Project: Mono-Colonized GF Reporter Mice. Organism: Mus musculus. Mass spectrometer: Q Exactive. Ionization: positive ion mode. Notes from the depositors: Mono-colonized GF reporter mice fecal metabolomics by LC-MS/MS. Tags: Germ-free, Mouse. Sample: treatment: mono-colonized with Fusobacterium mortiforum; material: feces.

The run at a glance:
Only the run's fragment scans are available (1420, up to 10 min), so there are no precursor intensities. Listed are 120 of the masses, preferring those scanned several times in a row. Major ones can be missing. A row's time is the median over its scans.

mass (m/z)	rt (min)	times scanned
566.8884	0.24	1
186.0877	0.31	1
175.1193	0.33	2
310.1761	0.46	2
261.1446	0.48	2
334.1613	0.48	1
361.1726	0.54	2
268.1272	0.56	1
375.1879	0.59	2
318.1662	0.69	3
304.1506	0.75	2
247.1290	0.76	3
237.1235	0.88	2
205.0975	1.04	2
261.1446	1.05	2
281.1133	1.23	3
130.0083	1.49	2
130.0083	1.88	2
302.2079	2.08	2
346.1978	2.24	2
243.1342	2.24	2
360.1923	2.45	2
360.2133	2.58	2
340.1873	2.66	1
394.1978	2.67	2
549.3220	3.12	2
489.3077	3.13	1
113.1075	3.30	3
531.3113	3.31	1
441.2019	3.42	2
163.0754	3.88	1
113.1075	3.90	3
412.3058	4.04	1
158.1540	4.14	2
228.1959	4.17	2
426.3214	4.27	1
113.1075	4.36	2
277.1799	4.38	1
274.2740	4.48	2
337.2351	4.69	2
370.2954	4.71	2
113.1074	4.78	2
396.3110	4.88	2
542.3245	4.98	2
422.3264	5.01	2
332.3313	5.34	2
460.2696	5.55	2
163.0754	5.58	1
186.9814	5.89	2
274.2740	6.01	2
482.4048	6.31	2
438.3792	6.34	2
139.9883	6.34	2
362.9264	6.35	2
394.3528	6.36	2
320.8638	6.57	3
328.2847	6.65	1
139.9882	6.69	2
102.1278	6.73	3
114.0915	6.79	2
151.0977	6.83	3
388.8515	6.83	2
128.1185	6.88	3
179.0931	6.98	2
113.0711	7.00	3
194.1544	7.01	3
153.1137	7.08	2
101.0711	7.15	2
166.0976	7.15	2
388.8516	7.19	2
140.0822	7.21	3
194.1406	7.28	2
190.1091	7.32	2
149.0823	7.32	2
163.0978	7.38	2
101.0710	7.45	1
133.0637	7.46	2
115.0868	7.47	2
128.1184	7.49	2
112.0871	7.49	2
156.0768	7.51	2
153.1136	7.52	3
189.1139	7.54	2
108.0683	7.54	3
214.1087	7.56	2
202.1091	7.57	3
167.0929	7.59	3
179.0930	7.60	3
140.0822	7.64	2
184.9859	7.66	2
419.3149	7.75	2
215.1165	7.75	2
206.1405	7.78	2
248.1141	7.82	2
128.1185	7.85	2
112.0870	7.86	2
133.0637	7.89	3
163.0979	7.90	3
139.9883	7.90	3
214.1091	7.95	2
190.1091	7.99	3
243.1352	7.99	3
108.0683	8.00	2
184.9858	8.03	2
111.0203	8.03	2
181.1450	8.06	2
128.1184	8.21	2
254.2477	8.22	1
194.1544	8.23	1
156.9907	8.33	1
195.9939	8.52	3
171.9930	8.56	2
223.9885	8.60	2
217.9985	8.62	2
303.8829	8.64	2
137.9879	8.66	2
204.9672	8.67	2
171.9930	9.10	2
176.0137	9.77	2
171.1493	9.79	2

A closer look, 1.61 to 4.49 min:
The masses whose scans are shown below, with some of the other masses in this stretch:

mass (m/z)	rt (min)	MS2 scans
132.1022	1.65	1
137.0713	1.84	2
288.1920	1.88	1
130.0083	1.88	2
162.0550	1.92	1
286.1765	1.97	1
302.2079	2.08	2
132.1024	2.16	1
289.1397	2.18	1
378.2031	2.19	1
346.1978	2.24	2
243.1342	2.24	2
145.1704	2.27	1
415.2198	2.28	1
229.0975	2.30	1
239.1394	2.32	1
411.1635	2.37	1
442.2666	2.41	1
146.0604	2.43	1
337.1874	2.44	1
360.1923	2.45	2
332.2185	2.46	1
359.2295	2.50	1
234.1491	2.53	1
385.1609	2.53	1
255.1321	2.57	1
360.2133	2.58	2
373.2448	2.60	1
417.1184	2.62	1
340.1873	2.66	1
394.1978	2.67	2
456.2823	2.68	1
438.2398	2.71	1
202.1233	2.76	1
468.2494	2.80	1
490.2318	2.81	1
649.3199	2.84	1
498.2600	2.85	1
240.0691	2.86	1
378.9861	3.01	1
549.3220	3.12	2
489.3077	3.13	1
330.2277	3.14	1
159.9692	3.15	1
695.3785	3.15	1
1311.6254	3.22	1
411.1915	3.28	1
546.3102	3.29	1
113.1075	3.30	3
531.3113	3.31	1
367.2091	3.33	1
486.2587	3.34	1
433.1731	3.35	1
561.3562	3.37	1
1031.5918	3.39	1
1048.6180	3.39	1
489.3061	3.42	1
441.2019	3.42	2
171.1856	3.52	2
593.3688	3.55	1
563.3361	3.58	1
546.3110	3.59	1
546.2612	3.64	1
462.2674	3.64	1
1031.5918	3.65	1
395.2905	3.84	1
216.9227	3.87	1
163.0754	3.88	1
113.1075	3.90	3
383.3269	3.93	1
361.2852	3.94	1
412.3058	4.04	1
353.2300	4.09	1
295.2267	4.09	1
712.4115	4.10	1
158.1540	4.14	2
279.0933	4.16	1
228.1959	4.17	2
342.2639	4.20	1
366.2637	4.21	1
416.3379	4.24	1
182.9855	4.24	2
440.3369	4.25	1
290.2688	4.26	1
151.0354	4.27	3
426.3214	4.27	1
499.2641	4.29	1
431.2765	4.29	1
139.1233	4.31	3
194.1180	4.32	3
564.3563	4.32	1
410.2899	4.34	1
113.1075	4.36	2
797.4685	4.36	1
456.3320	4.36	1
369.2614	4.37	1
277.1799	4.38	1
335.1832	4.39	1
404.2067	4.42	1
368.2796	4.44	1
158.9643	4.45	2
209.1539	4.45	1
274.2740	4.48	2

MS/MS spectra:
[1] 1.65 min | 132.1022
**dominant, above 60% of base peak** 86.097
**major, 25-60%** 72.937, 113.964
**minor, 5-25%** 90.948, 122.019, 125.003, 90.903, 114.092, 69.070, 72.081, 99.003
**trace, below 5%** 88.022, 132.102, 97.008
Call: Likely formula C6H13NO2 ([M+H]+, ion C6H14NO2+). Estimated probability 0.99.
Structure candidates for C6H13NO2 [M+H]+, most likely first:
- Leucine, CC(C)CC(N)C(=O)O: 0.29
- Isoleucine, CCC(C)C(N)C(=O)O: 0.12
- Norleucine, CCCCC(N)C(=O)O: 0.05
- something else: 0.54
Assigned peaks:
- 132.102: C6H14NO2+ (precursor)
- 114.092: C6H12NO+ (loss of H2O)
- 86.097: C5H12N+ (loss of CH2O2)
- 72.081: C4H10N+ (loss of C2H4O2)
- 69.070: C5H9+ (loss of CH5NO2)

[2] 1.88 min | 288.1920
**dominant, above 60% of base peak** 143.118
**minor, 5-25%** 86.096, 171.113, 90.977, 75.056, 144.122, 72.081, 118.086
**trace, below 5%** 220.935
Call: Likely formula C13H25N3O4 ([M+H]+, ion C13H26N3O4+). Estimated probability 0.95.
Structure candidates for C13H25N3O4 [M+H]+, most likely first:
- Gly-Ile-Val, CCC(C)C(NC(=O)CN)C(=O)NC(C(=O)O)C(C)C: 0.23
- Gly-Leu-Val, CC(C)CC(NC(=O)CN)C(=O)NC(C(=O)O)C(C)C: 0.07
- something else: 0.70
Assigned peaks:
- 171.113: C8H15N2O2+
- 143.118: C7H15N2O+
- 118.086: C5H12NO2+
- 86.096: C5H12N+
- 75.056: C2H7N2O+
- 72.081: C4H10N+

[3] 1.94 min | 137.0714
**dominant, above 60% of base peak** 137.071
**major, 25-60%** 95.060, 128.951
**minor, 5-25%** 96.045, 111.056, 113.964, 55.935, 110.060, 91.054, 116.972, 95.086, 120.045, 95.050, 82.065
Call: Ion formula C7H9N2O+; adduct and structure open. Estimated probability 0.91.
Assigned peaks:
- 137.071: C7H9N2O+ (precursor)
- 120.045: C7H6NO+ (loss of NH3)
- 111.056: C5H7N2O+ (loss of C2H2)
- 110.060: C6H8NO+ (loss of HCN)
- 96.045: C5H6NO+ (loss of C2H3N)
- 95.060: C5H7N2+ (loss of C2H2O)
- 95.050: C6H7O+ (loss of CH2N2)
- 82.065: C5H8N+ (loss of C2HNO)

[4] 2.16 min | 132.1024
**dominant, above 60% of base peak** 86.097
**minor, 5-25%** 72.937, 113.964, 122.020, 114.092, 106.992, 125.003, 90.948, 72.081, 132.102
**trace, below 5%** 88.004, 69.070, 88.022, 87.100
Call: Likely formula C6H13NO2 ([M+H]+, ion C6H14NO2+). Estimated probability 0.98.
Structure candidates for C6H13NO2 [M+H]+, most likely first:
- Leucine, CC(C)CC(N)C(=O)O: 0.29
- Isoleucine, CCC(C)C(N)C(=O)O: 0.12
- Norleucine, CCCCC(N)C(=O)O: 0.05
- something else: 0.54
Assigned peaks:
- 132.102: C6H14NO2+ (precursor)
- 114.092: C6H12NO+ (loss of H2O)
- 86.097: C5H12N+ (loss of CH2O2)
- 72.081: C4H10N+ (loss of C2H4O2)
- 69.070: C5H9+ (loss of CH5NO2)

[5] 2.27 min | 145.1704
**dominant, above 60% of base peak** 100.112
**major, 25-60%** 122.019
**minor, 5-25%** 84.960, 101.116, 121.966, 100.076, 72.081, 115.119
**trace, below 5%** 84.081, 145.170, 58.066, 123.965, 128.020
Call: Likely formula C8H20N2 ([M+H]+, ion C8H21N2+). Estimated probability 0.92.
Assigned peaks:
- 145.170: C8H21N2+ (precursor)
- 100.112: C6H14N+ (loss of C2H7N)
- 72.081: C4H10N+ (loss of C4H11N)
- 58.066: C3H8N+ (loss of C5H13N)

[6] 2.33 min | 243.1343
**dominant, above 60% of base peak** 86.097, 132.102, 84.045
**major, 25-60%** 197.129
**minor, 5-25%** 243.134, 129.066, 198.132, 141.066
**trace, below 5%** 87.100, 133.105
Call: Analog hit: Pyroglutamylvaline | CC(C)C(NC(=O)C1CCC(=O)N1)C(=O)O | [M+H]+ | delta +14.0157 | +CH2. Formula C11H18N2O4, [M+H]+. Likely change: one more CH2 (methylated form or homolog). Treat the relationship as a lead only.
Assigned peaks:
- 243.134: C11H19N2O4+ (precursor)
- 197.129: C10H17N2O2+ (loss of CH2O2)
- 132.102: C6H14NO2+
- 129.066: C5H9N2O2+
- 86.097: C5H12N+
- 84.045: C4H6NO+

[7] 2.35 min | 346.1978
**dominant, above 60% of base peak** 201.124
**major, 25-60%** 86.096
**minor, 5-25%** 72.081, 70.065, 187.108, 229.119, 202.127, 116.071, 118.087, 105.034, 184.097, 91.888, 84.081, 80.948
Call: Likely formula C15H27N3O6 ([M+H]+, ion C15H28N3O6+). Estimated probability 0.97.
Structure candidates for C15H27N3O6 [M+H]+, most likely first:
- Leu-Asp-Val, CC(C)CC(N)C(=O)NC(CC(=O)O)C(=O)NC(C(=O)O)C(C)C: 0.14
- Asp-Leu-Val, CC(C)CC(NC(=O)C(N)CC(=O)O)C(=O)NC(C(=O)O)C(C)C: 0.13
- Asp-Ile-Val, CCC(C)C(NC(=O)C(N)CC(=O)O)C(=O)NC(C(=O)O)C(C)C: 0.08
- Ile-Asp-Val, CCC(C)C(N)C(=O)NC(CC(=O)O)C(=O)NC(C(=O)O)C(C)C: 0.05
- something else: 0.60
Assigned peaks:
- 229.119: C10H17N2O4+
- 201.124: C9H17N2O3+
- 187.108: C8H15N2O3+
- 184.097: C9H14NO3+
- 118.087: C5H12NO2+
- 116.071: C5H10NO2+
- 105.034: C7H5O+
- 86.096: C5H12N+
- 84.081: C5H10N+
- 72.081: C4H10N+
- 70.065: C4H8N+

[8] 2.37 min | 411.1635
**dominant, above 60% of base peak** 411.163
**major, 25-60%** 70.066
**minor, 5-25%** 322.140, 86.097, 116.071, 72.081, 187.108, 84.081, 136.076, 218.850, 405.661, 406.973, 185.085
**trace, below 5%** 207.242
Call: By mass alone: 136.076 C8H10NO+, 116.071 C5H10NO2+, 86.097 C5H12N+, 84.081 C5H10N+, 72.081 C4H10N+, 70.066 C4H8N+.

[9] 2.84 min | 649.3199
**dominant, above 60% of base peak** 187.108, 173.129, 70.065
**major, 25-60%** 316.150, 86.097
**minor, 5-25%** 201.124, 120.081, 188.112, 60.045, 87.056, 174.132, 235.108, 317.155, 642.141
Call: Likely formula C30H44N6O10 ([M+H]+, ion C30H45N6O10+). Estimated probability 0.96.
Structure candidates for C30H44N6O10 [M+H]+, most likely first:
- CC(C)CC(NC(=O)C(N)CO)C(=O)NC(CC(=O)O)C(=O)NC(Cc1ccccc1)C(=O)N1CCCC1C(=O)NC(C)C(=O)O (in silico): 0.17
- something else: 0.83
Assigned peaks:
- 316.150: C13H22N3O6+
- 235.108: C12H15N2O3+
- 201.124: C9H17N2O3+
- 187.108: C8H15N2O3+
- 173.129: C8H17N2O2+
- 120.081: C8H10N+
- 87.056: C3H7N2O+
- 86.097: C5H12N+
- 70.065: C4H8N+
- 60.045: C2H6NO+

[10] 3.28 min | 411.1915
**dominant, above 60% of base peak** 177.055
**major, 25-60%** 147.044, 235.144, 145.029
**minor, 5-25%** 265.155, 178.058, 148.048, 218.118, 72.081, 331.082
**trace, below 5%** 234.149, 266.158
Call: Likely COc1cc(C=CC(=O)NCCCCNC(=O)C=Cc2ccc(O)cc2)ccc1O (C23H26N2O5, [M+H]+). Estimated probability 0.71.
Structure candidates for C23H26N2O5 [M+H]+, most likely first:
- COc1cc(C=CC(=O)NCCCCNC(=O)C=Cc2ccc(O)cc2)ccc1O: 0.71
- Coumaroyl feruloylputrescine, COc1cc(C=CC(=O)N(CCCCN)C(=O)C=Cc2ccc(O)cc2)ccc1O: 0.04
- something else: 0.25
Assigned peaks:
- 265.155: C14H21N2O3+
- 235.144: C13H19N2O2+
- 234.149: C14H20NO2+
- 218.118: C13H16NO2+
- 177.055: C10H9O3+ feruloyl acylium
- 147.044: C9H7O2+ coumaroyl acylium
- 145.029: C9H5O2+
- 72.081: C4H10N+

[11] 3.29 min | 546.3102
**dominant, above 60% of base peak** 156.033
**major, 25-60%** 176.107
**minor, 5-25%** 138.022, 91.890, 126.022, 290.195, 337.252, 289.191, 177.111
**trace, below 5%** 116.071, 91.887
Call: Likely formula C27H47NO8S ([M+H]+, ion C27H48NO8S+). Estimated probability 0.90.
Structure candidates for C27H47NO8S [M+H]+, most likely first:
- CC(CCC(=O)NC(CO)CS(=O)(=O)O)C1CCC2C3C(O)CC4CC(O)CCC4(C)C3CC(O)C12C: 0.19
- CC(CCC(=O)NC(CO)CS(=O)(=O)O)C1CCC2C3C(O)C(O)C4CC(O)CCC4(C)C3CCC12C (in silico): 0.07
- something else: 0.74
Assigned peaks:
- 290.195: C18H28NS+
- 176.107: C11H14NO+
- 156.033: C3H10NO4S+
- 138.022: C3H8NO3S+
- 126.022: C2H8NO3S+
- 116.071: C5H10NO2+

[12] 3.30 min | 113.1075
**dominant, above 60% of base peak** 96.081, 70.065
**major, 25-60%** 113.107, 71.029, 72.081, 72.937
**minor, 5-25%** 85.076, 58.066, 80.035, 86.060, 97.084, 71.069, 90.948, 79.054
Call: Ion formula C6H13N2+; adduct and structure open. Estimated probability 1.00.
Assigned peaks:
- 113.107: C6H13N2+ (precursor)
- 96.081: C6H10N+ (loss of NH3)
- 85.076: C4H9N2+ (loss of C2H4)
- 72.081: C4H10N+ (loss of C2H3N)
- 70.065: C4H8N+ (loss of C2H5N)
- 58.066: C3H8N+ (loss of C3H5N)

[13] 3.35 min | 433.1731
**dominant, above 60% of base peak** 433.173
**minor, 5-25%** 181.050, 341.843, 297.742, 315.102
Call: Appears at about the same time as scan 10, and the two masses fit one molecule, C23H26N2O5, as [M+H]+ there and [M+Na]+ here. That would make the ion C23H26N2NaO5+.
Assigned peaks:
- 433.173: C23H26N2NaO5+ (precursor)
- 315.102: C21H15O3+
- 181.050: C9H9O4+

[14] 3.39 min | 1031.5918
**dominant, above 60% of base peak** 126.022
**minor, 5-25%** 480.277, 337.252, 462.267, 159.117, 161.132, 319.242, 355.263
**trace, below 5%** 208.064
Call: Ion formula C52H91N2O14S2+; adduct and structure open. Estimated probability 1.00.
Assigned peaks:
- 462.267: C26H40NO4S+
- 355.263: C24H35O2+
- 208.064: C7H14NO4S+
- 161.132: C12H17+
- 159.117: C12H15+
- 126.022: C2H8NO3S+

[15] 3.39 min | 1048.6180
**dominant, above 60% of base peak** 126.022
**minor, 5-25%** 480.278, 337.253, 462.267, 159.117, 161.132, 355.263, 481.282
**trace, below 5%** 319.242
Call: Tentatively taurohyocholic acid, CC(CCC(=O)NCCS(=O)(=O)O)C1CCC2C3C(O)C(O)C4CC(O)CCC4(C)C3CCC12C or a related isomer (C26H45NO7S, [2M+NH4]+). This ion alone may not settle the call. Estimated probability 0.65.
Assigned peaks:
- 355.263: C24H35O2+
- 161.132: C12H17+
- 159.117: C12H15+
- 126.022: C2H8NO3S+

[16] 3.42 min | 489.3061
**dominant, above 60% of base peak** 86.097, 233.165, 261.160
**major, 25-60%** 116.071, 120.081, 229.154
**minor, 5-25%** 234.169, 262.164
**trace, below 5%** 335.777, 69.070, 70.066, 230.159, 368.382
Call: Likely formula C26H40N4O5 ([M+H]+, ion C26H41N4O5+). Estimated probability 0.98. Likely class: Polypeptides.
Structure candidates for C26H40N4O5 [M+H]+, most likely first:
- CCC(C)C(N)C(=O)NC(Cc1ccccc1)C(=O)NC(C(=O)N1CCCC1C(=O)O)C(C)CC (in silico): 0.09
- CCC(C)C(N)C(=O)NC(Cc1ccccc1)C(=O)NC(CC(C)C)C(=O)N1CCCC1C(=O)O (in silico): 0.03
- CCC(C)C(NC(=O)C(Cc1ccccc1)NC(=O)C(N)CC(C)C)C(=O)N1CCCC1C(=O)O (in silico): 0.03
- something else: 0.85
Assigned peaks:
- 261.160: C15H21N2O2+
- 233.165: C14H21N2O+
- 229.154: C11H21N2O3+
- 120.081: C8H10N+
- 116.071: C5H10NO2+
- 86.097: C5H12N+
- 70.066: C4H8N+
- 69.070: C5H9+

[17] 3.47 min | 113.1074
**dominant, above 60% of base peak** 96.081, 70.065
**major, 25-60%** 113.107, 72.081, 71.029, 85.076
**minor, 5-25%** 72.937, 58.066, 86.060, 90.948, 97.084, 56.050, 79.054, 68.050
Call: Ion formula C6H13N2+; adduct and structure open. Estimated probability 1.00.
Assigned peaks:
- 113.107: C6H13N2+ (precursor)
- 96.081: C6H10N+ (loss of NH3)
- 85.076: C4H9N2+ (loss of C2H4)
- 72.081: C4H10N+ (loss of C2H3N)
- 70.065: C4H8N+ (loss of C2H5N)
- 68.050: C4H6N+ (loss of C2H7N)
- 58.066: C3H8N+ (loss of C3H5N)
- 56.050: C3H6N+ (loss of C3H7N)

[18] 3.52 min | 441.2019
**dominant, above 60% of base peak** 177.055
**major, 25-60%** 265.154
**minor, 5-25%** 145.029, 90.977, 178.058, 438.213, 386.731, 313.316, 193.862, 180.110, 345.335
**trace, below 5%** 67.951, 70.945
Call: C24H28N2O6, seen as [M+H]+; assigned to Diferuloyl putrescine, COc1cc(C=CC(=O)NCCCCNC(=O)C=Cc2ccc(O)c(OC)c2)ccc1O. Estimated probability 0.91. Likely class: Cinnamic acids and derivatives.
Structure candidates for C24H28N2O6 [M+H]+, most likely first:
- Diferuloyl putrescine, COc1cc(C=CC(=O)NCCCCNC(=O)C=Cc2ccc(O)c(OC)c2)ccc1O: 0.91
- something else: 0.09
Assigned peaks:
- 265.154: C14H21N2O3+
- 177.055: C10H9O3+ feruloyl acylium
- 145.029: C9H5O2+

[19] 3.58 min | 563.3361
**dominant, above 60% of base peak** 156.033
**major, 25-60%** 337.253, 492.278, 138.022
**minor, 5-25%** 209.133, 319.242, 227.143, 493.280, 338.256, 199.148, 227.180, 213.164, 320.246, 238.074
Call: Tentatively CC(CCC(=O)NC(CO)CS(=O)(=O)O)C1CCC2C3C(O)CC4CC(O)CCC4(C)C3CC(O)C12C (C27H47NO8S, [M+NH4]+). Estimated probability 0.70.
Structure candidates for C27H47NO8S [M+NH4]+, most likely first:
- CC(CCC(=O)NC(CO)CS(=O)(=O)O)C1CCC2C3C(O)CC4CC(O)CCC4(C)C3CC(O)C12C: 0.70
- something else: 0.30
Assigned peaks:
- 492.278: C27H42NO5S+
- 238.074: C8H16NO5S+
- 227.180: C17H23+
- 227.143: C16H19O+
- 213.164: C16H21+
- 199.148: C15H19+
- 156.033: C3H10NO4S+
- 138.022: C3H8NO3S+

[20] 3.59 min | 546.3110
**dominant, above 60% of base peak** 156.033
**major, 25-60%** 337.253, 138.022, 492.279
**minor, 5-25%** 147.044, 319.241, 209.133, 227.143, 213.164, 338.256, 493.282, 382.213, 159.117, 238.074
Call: Comes out with scan 19, and the two masses fit one molecule, C27H47NO8S, as [M+NH4]+ there and [M+H]+ here. That would make the ion C27H48NO8S+.
Structure candidates for C27H47NO8S [M+H]+, most likely first:
- CC(CCC(=O)NC(CO)CS(=O)(=O)O)C1CCC2C3C(O)CC4CC(O)CCC4(C)C3CC(O)C12C: 0.45
- CC(CCC(=O)NCC(O)CS(=O)(=O)O)C1CCC2C3C(O)CC4CC(O)CCC4(C)C3CC(O)C12C (in silico): 0.07
- something else: 0.48
Assigned peaks:
- 492.279: C27H42NO5S+ (loss of 3 H2O)
- 337.253: C24H33O+
- 319.241: C24H31+
- 238.074: C8H16NO5S+
- 227.143: C16H19O+
- 213.164: C16H21+
- 209.133: C16H17+
- 159.117: C12H15+
- 156.033: C3H10NO4S+
- 147.044: C9H7O2+
- 138.022: C3H8NO3S+

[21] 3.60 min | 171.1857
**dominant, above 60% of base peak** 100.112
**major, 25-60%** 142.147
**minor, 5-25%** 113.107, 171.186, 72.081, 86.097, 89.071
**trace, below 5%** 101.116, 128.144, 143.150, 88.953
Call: Likely formula C10H22N2 ([M+H]+, ion C10H23N2+). Estimated probability 0.89.
Structure candidates for C10H22N2 [M+H]+, most likely first:
- N,N,N',N'-tetraethylethene-1,2-diamine, CCN(C=CN(CC)CC)CC: 0.17
- something else: 0.83
Assigned peaks:
- 171.186: C10H23N2+ (precursor)
- 128.144: C8H18N+ (loss of C2H5N)
- 113.107: C6H13N2+ (loss of C4H10)
- 100.112: C6H14N+ (loss of C4H9N)
- 86.097: C5H12N+ (loss of C5H11N)
- 72.081: C4H10N+ (loss of C6H13N)

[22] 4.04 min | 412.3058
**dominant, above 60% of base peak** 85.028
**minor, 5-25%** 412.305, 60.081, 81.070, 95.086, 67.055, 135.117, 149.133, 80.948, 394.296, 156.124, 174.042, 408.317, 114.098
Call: Fragments are those of a acylcarnitine. Mass fits CAR 16:2;O, C23H41NO5, as [M+H]+.
Assigned peaks:
- 412.305: C23H42NO5+ (precursor)
- 394.296: C23H40NO4+ (loss of H2O)
- 149.133: C11H17+
- 135.117: C10H15+
- 95.086: C7H11+
- 85.028: C4H5O2+
- 81.070: C6H9+
- 67.055: C5H7+
- 60.081: C3H10N+

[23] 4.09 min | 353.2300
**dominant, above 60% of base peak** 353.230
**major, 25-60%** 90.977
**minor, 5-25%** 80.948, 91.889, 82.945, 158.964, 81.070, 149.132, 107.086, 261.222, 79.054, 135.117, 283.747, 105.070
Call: Tentative composition C18H34NaO5+. This scan alone may not settle the call.

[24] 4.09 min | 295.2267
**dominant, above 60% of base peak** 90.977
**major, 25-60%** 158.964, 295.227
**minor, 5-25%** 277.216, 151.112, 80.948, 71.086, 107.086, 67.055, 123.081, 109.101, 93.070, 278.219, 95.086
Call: Likely formula C18H30O3 ([M+H]+, ion C18H31O3+). Some main peaks are unassigned, so the spectrum may be mixed.

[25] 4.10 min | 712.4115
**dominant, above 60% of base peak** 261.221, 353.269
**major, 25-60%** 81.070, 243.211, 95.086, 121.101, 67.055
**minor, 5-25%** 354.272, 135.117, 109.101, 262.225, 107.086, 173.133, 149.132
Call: Likely formula C33H58O15 ([M+NH4]+, ion C33H62NO15+). Estimated probability 0.91.
Assigned peaks:
- 353.269: C21H37O4+
- 261.221: C18H29O+
- 243.211: C18H27+
- 173.133: C13H17+
- 149.132: C11H17+
- 135.117: C10H15+
- 121.101: C9H13+
- 109.101: C8H13+
- 107.086: C8H11+
- 95.086: C7H11+
- 81.070: C6H9+
- 67.055: C5H7+

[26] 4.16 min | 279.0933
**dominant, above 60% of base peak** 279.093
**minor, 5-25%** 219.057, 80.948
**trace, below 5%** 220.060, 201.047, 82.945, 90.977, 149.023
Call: Tentative composition C18H16OP+. This scan alone may not settle the call.

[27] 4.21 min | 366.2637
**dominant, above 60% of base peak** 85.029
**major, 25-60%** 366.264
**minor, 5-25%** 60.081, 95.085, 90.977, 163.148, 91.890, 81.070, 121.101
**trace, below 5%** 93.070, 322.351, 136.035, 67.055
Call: A weak lead: CAR 14:3, C21H35NO4, [M+H]+. Estimated probability 0.66.
Assigned peaks:
- 366.264: C21H36NO4+ (precursor)
- 163.148: C12H19+
- 121.101: C9H13+
- 95.085: C7H11+
- 93.070: C7H9+
- 85.029: C4H5O2+
- 81.070: C6H9+
- 67.055: C5H7+
- 60.081: C3H10N+

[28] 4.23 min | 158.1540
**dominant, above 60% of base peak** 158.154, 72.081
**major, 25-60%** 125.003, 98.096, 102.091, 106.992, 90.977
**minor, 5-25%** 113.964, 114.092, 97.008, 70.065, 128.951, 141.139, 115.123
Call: Likely formula C9H19NO ([M+H]+, ion C9H20NO+).

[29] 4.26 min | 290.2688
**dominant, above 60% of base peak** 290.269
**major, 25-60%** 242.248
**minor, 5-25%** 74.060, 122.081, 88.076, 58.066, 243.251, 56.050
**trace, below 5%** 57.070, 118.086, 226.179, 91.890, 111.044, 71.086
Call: Likely formula C16H35NO3 ([M+H]+, ion C16H36NO3+). Estimated probability 0.89.
Structure candidates for C16H35NO3 [M+H]+, most likely first:
- N,N-bis(2-hydroxyethyl)dodecan-1-amine oxide, CCCCCCCCCCCC[N+]([O-])(CCO)CCO: 0.49
- something else: 0.51
Assigned peaks:
- 290.269: C16H36NO3+ (precursor)
- 242.248: C15H32NO+ (loss of CH4O2)
- 122.081: C4H12NO3+
- 118.086: C5H12NO2+
- 88.076: C4H10NO+
- 74.060: C3H8NO+
- 71.086: C5H11+
- 58.066: C3H8N+
- 57.070: C4H9+
- 56.050: C3H6N+

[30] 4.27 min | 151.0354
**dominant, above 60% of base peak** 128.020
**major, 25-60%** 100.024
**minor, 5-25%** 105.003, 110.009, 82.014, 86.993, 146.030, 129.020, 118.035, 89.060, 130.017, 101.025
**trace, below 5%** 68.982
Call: Reads as magnesium adduct ion (MgC5H7N2O2+). Estimated probability 0.79.

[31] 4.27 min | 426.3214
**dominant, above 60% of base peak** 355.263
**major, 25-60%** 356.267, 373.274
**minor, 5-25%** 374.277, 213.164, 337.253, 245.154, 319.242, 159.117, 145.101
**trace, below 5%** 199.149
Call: C24H40O5, seen as [M+NH4]+. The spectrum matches cholic acid, CC(CCC(=O)O)C1CCC2C3C(O)CC4CC(O)CCC4(C)C3CC(O)C12C (MSI level 2).
Assigned peaks:
- 373.274: C24H37O3+ (loss of 2 H2O + NH3)
- 355.263: C24H35O2+
- 337.253: C24H33O+
- 213.164: C16H21+
- 199.149: C15H19+
- 159.117: C12H15+
- 145.101: C11H13+

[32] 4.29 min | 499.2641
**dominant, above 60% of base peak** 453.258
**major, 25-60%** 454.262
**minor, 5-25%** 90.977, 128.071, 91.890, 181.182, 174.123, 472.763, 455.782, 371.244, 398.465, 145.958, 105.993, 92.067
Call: Neutral losses: CH2O2 to 453.258. By mass alone: 128.071 C6H10NO2+.

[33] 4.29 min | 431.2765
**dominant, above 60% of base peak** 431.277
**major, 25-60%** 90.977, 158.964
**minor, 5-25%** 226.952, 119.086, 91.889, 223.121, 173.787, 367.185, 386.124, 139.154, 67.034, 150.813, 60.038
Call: Appears at about the same time as scan 31, and the two masses fit one molecule, C24H40O5, as [M+NH4]+ there and [M+Na]+ here. That would make the ion C24H40NaO5+.

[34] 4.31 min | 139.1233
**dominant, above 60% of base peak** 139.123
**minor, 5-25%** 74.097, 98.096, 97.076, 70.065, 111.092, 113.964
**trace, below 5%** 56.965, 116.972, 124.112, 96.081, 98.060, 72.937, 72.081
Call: Tentative composition C8H15N2+. The call may need more than this one scan. Estimated probability 0.73.
Assigned peaks:
- 139.123: C8H15N2+ (precursor)
- 111.092: C6H11N2+ (loss of C2H4)
- 98.096: C6H12N+ (loss of C2H3N)
- 97.076: C5H9N2+ (loss of C3H6)
- 96.081: C6H10N+ (loss of C2H5N)
- 74.097: C4H12N+ (loss of C4H3N)
- 72.081: C4H10N+ (loss of C4H5N)
- 70.065: C4H8N+ (loss of C4H7N)

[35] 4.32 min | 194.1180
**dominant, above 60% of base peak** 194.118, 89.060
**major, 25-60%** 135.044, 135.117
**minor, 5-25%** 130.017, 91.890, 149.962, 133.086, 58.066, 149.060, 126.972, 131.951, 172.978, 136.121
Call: Tentative composition C11H16NO2+. This scan alone may not settle the call. Estimated probability 0.78.
Structure candidates, most likely first:
- (3-carboxyphenyl)methyl-trimethylazanium, C[N+](C)(C)Cc1cccc(C(=O)O)c1 as [M]+: 0.24
- (4-carboxyphenyl)methyl-trimethylazanium, C[N+](C)(C)Cc1ccc(C(=O)O)cc1 as [M]+: 0.13
- 1,3-Benzodioxolylbutanamine, CCC(N)Cc1ccc2c(c1)OCO2 as [M+H]+: 0.05
- something else: 0.58
Assigned peaks:
- 194.118: C11H16NO2+ (precursor)
- 149.060: C9H9O2+ (loss of C2H7N)
- 135.117: C10H15+ (loss of CHNO2)
- 135.044: C8H7O2+ (loss of C3H9N)
- 58.066: C3H8N+

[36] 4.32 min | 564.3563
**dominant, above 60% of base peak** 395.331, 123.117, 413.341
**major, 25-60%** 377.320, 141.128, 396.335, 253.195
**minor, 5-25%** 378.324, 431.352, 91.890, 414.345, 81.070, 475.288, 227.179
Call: Likely formula C28H50O8S ([M+NH4]+, ion C28H54NO8S+).

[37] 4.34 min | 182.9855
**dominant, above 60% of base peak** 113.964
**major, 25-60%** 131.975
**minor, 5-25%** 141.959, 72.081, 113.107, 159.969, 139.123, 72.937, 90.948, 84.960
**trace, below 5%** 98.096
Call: Reads as inorganic or metal-containing ion. Estimated probability 0.80.

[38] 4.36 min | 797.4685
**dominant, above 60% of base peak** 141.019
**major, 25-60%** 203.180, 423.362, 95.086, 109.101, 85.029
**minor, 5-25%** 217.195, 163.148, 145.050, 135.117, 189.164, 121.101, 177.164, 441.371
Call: Tentatively Soyasaponin III, CC1(C)CC(O)C2(C)CCC3(C)C(=CCC4C5(C)CCC(OC6OC(C(=O)O)C(O)C(O)C6OC6OC(CO)C(O)C(O)C6O)C(C)(CO)C5CCC43C)C2C1 or a related isomer (C42H68O14, [M+H]+). Estimated probability 0.52.
Structure candidates for C42H68O14 [M+H]+, most likely first:
- Soyasaponin III, CC1(C)CC(O)C2(C)CCC3(C)C(=CCC4C5(C)CCC(OC6OC(C(=O)O)C(O)C(O)C6OC6OC(CO)C(O)C(O)C6O)C(C)(CO)C5CCC43C)C2C1: 0.29
- something else: 0.71
Assigned peaks:
- 423.362: C30H47O+
- 217.195: C16H25+
- 203.180: C15H23+
- 189.164: C14H21+
- 177.164: C13H21+
- 163.148: C12H19+
- 145.050: C6H9O4+
- 141.019: C6H5O4+
- 135.117: C10H15+
- 121.101: C9H13+
- 109.101: C8H13+
- 95.086: C7H11+
- 85.029: C4H5O2+

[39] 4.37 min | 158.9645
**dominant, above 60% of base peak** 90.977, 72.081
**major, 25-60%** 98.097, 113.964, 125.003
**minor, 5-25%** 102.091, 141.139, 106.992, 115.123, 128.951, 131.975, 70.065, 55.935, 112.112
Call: Not annotated.

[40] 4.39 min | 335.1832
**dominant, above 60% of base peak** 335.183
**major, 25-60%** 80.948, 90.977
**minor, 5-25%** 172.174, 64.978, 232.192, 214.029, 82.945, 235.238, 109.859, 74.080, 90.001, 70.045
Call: Ion formula C17H28NaO5+; adduct and structure open. This ion alone may not settle the call.

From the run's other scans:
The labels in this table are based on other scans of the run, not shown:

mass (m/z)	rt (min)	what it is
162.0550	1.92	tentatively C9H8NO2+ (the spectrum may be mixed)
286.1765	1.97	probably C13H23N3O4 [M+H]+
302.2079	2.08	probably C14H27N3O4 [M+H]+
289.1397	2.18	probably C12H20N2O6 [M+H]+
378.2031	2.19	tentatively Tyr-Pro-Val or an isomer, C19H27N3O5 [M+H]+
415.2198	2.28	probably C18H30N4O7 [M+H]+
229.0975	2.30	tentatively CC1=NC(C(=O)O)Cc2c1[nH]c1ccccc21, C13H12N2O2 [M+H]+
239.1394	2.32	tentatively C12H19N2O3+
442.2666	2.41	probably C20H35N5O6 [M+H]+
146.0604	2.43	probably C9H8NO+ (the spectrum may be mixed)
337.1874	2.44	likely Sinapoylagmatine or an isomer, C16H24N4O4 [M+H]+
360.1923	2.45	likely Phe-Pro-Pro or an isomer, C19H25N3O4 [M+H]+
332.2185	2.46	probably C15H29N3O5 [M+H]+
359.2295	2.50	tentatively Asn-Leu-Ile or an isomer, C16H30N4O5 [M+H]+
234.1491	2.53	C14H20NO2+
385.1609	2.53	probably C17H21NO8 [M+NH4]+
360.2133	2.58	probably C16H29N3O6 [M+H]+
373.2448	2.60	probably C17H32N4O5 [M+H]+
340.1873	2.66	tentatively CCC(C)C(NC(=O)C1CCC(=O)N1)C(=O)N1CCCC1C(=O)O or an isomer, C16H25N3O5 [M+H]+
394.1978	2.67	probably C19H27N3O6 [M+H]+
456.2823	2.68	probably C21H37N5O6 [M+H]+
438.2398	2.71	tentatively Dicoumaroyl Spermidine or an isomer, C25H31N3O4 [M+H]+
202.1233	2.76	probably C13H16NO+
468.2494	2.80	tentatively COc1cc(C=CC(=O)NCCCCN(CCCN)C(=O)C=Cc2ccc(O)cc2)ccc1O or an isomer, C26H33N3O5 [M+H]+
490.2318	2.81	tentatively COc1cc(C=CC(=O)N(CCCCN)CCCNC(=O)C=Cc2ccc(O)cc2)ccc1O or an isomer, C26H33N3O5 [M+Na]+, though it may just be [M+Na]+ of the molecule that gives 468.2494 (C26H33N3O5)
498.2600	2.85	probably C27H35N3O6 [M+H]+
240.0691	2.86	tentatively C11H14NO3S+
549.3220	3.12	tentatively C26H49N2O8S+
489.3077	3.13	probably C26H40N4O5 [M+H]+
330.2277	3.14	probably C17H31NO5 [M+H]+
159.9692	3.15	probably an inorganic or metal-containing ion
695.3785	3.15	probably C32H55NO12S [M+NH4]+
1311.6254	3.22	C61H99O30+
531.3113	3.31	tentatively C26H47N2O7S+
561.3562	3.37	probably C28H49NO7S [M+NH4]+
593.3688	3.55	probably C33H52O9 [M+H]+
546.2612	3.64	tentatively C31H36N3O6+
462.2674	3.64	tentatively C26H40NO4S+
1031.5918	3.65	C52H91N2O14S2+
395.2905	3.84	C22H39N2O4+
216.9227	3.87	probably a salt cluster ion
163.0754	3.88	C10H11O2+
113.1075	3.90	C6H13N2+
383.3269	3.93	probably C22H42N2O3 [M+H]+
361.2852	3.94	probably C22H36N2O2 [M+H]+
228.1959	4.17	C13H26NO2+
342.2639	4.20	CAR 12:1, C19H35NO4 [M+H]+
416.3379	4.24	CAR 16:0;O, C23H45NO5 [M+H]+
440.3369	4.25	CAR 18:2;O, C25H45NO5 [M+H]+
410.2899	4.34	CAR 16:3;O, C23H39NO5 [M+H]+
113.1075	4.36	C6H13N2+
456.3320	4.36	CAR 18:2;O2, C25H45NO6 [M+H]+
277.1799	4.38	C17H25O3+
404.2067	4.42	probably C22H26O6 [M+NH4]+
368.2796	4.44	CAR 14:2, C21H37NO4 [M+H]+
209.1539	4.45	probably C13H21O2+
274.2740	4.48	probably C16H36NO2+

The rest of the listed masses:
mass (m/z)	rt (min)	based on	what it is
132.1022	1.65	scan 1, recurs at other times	probably C6H13NO2 [M+H]+ (perhaps background, or a peak's tail)
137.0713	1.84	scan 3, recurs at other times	C7H9N2O+ (perhaps background, or a peak's tail)
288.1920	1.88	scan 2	probably C13H25N3O4 [M+H]+
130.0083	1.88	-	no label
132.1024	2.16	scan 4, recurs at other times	probably C6H13NO2 [M+H]+ (perhaps background, or a peak's tail)
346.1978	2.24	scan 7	probably C15H27N3O6 [M+H]+
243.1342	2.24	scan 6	probably C11H18N2O4 [M+H]+
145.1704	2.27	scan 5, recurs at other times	probably C8H20N2 [M+H]+ (perhaps background, or a peak's tail)
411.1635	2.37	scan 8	no label
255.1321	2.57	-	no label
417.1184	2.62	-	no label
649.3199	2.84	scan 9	probably C30H44N6O10 [M+H]+
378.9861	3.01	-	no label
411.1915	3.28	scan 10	likely COc1cc(C=CC(=O)NCCCCNC(=O)C=Cc2ccc(O)cc2)ccc1O, C23H26N2O5 [M+H]+
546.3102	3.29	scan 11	probably C27H47NO8S [M+H]+
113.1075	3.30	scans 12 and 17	C6H13N2+
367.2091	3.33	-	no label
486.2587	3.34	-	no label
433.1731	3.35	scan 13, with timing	probably [M+Na]+ of the molecule that gives 411.1915 (C23H26N2O5)
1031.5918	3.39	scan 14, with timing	probably [2M+H]+ of the molecule that gives 1048.6180 (tentatively taurohyocholic acid or an isomer)
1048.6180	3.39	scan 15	tentatively taurohyocholic acid or an isomer, C26H45NO7S [2M+NH4]+
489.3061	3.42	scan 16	probably C26H40N4O5 [M+H]+
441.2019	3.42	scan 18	Diferuloyl putrescine, C24H28N2O6 [M+H]+
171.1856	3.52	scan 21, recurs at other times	probably C10H22N2 [M+H]+ (perhaps background, or a peak's tail)
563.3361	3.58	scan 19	tentatively CC(CCC(=O)NC(CO)CS(=O)(=O)O)C1CCC2C3C(O)CC4CC(O)CCC4(C)C3CC(O)C12C, C27H47NO8S [M+NH4]+
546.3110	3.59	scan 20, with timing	probably [M+H]+ of the molecule that gives 563.3361 (C27H47NO8S)
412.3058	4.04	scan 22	CAR 16:2;O, C23H41NO5 [M+H]+
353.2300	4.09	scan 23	tentatively C18H34NaO5+
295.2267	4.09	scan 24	probably C18H30O3 [M+H]+ (the spectrum may be mixed)
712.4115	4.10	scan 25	probably C33H58O15 [M+NH4]+
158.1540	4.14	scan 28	probably C9H19NO [M+H]+
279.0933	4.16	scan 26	tentatively C18H16OP+
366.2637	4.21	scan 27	tentatively CAR 14:3, C21H35NO4 [M+H]+
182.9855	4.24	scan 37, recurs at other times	probably an inorganic or metal-containing ion (perhaps background, or a peak's tail)
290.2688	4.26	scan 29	probably C16H35NO3 [M+H]+
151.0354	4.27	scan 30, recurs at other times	probably a magnesium adduct ion (perhaps background, or a peak's tail)
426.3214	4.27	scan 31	putatively cholic acid, C24H40O5 [M+NH4]+
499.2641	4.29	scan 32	no label
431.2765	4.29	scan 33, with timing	probably [M+Na]+ of the molecule that gives 426.3214 (putatively cholic acid)
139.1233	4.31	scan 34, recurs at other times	tentatively C8H15N2+ (perhaps background, or a peak's tail)
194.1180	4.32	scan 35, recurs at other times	tentatively C11H16NO2+ (perhaps background, or a peak's tail)
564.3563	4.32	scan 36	probably C28H50O8S [M+NH4]+
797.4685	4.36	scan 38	tentatively Soyasaponin III or an isomer, C42H68O14 [M+H]+
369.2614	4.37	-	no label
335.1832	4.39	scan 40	probably C17H28NaO5+
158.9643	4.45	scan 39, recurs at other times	no label (perhaps background, or a peak's tail)

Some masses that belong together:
- At 3.28 min, 2 masses probably come from one molecule, likely COc1cc(C=CC(=O)NCCCCNC(=O)C=Cc2ccc(O)cc2)ccc1O (C23H26N2O5): 411.1915 [M+H]+ and 433.1731 [M+Na]+.
- At 3.39 min, 2 masses probably come from one molecule, tentatively taurohyocholic acid or an isomer (C26H45NO7S): 1048.6180 [2M+NH4]+ and 1031.5918 [2M+H]+.
- At 3.58 min, 2 masses probably come from one molecule, tentatively CC(CCC(=O)NC(CO)CS(=O)(=O)O)C1CCC2C3C(O)CC4CC(O)CCC4(C)C3CC(O)C12C (C27H47NO8S): 563.3361 [M+NH4]+ and 546.3110 [M+H]+.
- At 4.27 min, 2 masses probably come from one molecule, putatively cholic acid (C24H40O5): 426.3214 [M+NH4]+ and 431.2765 [M+Na]+.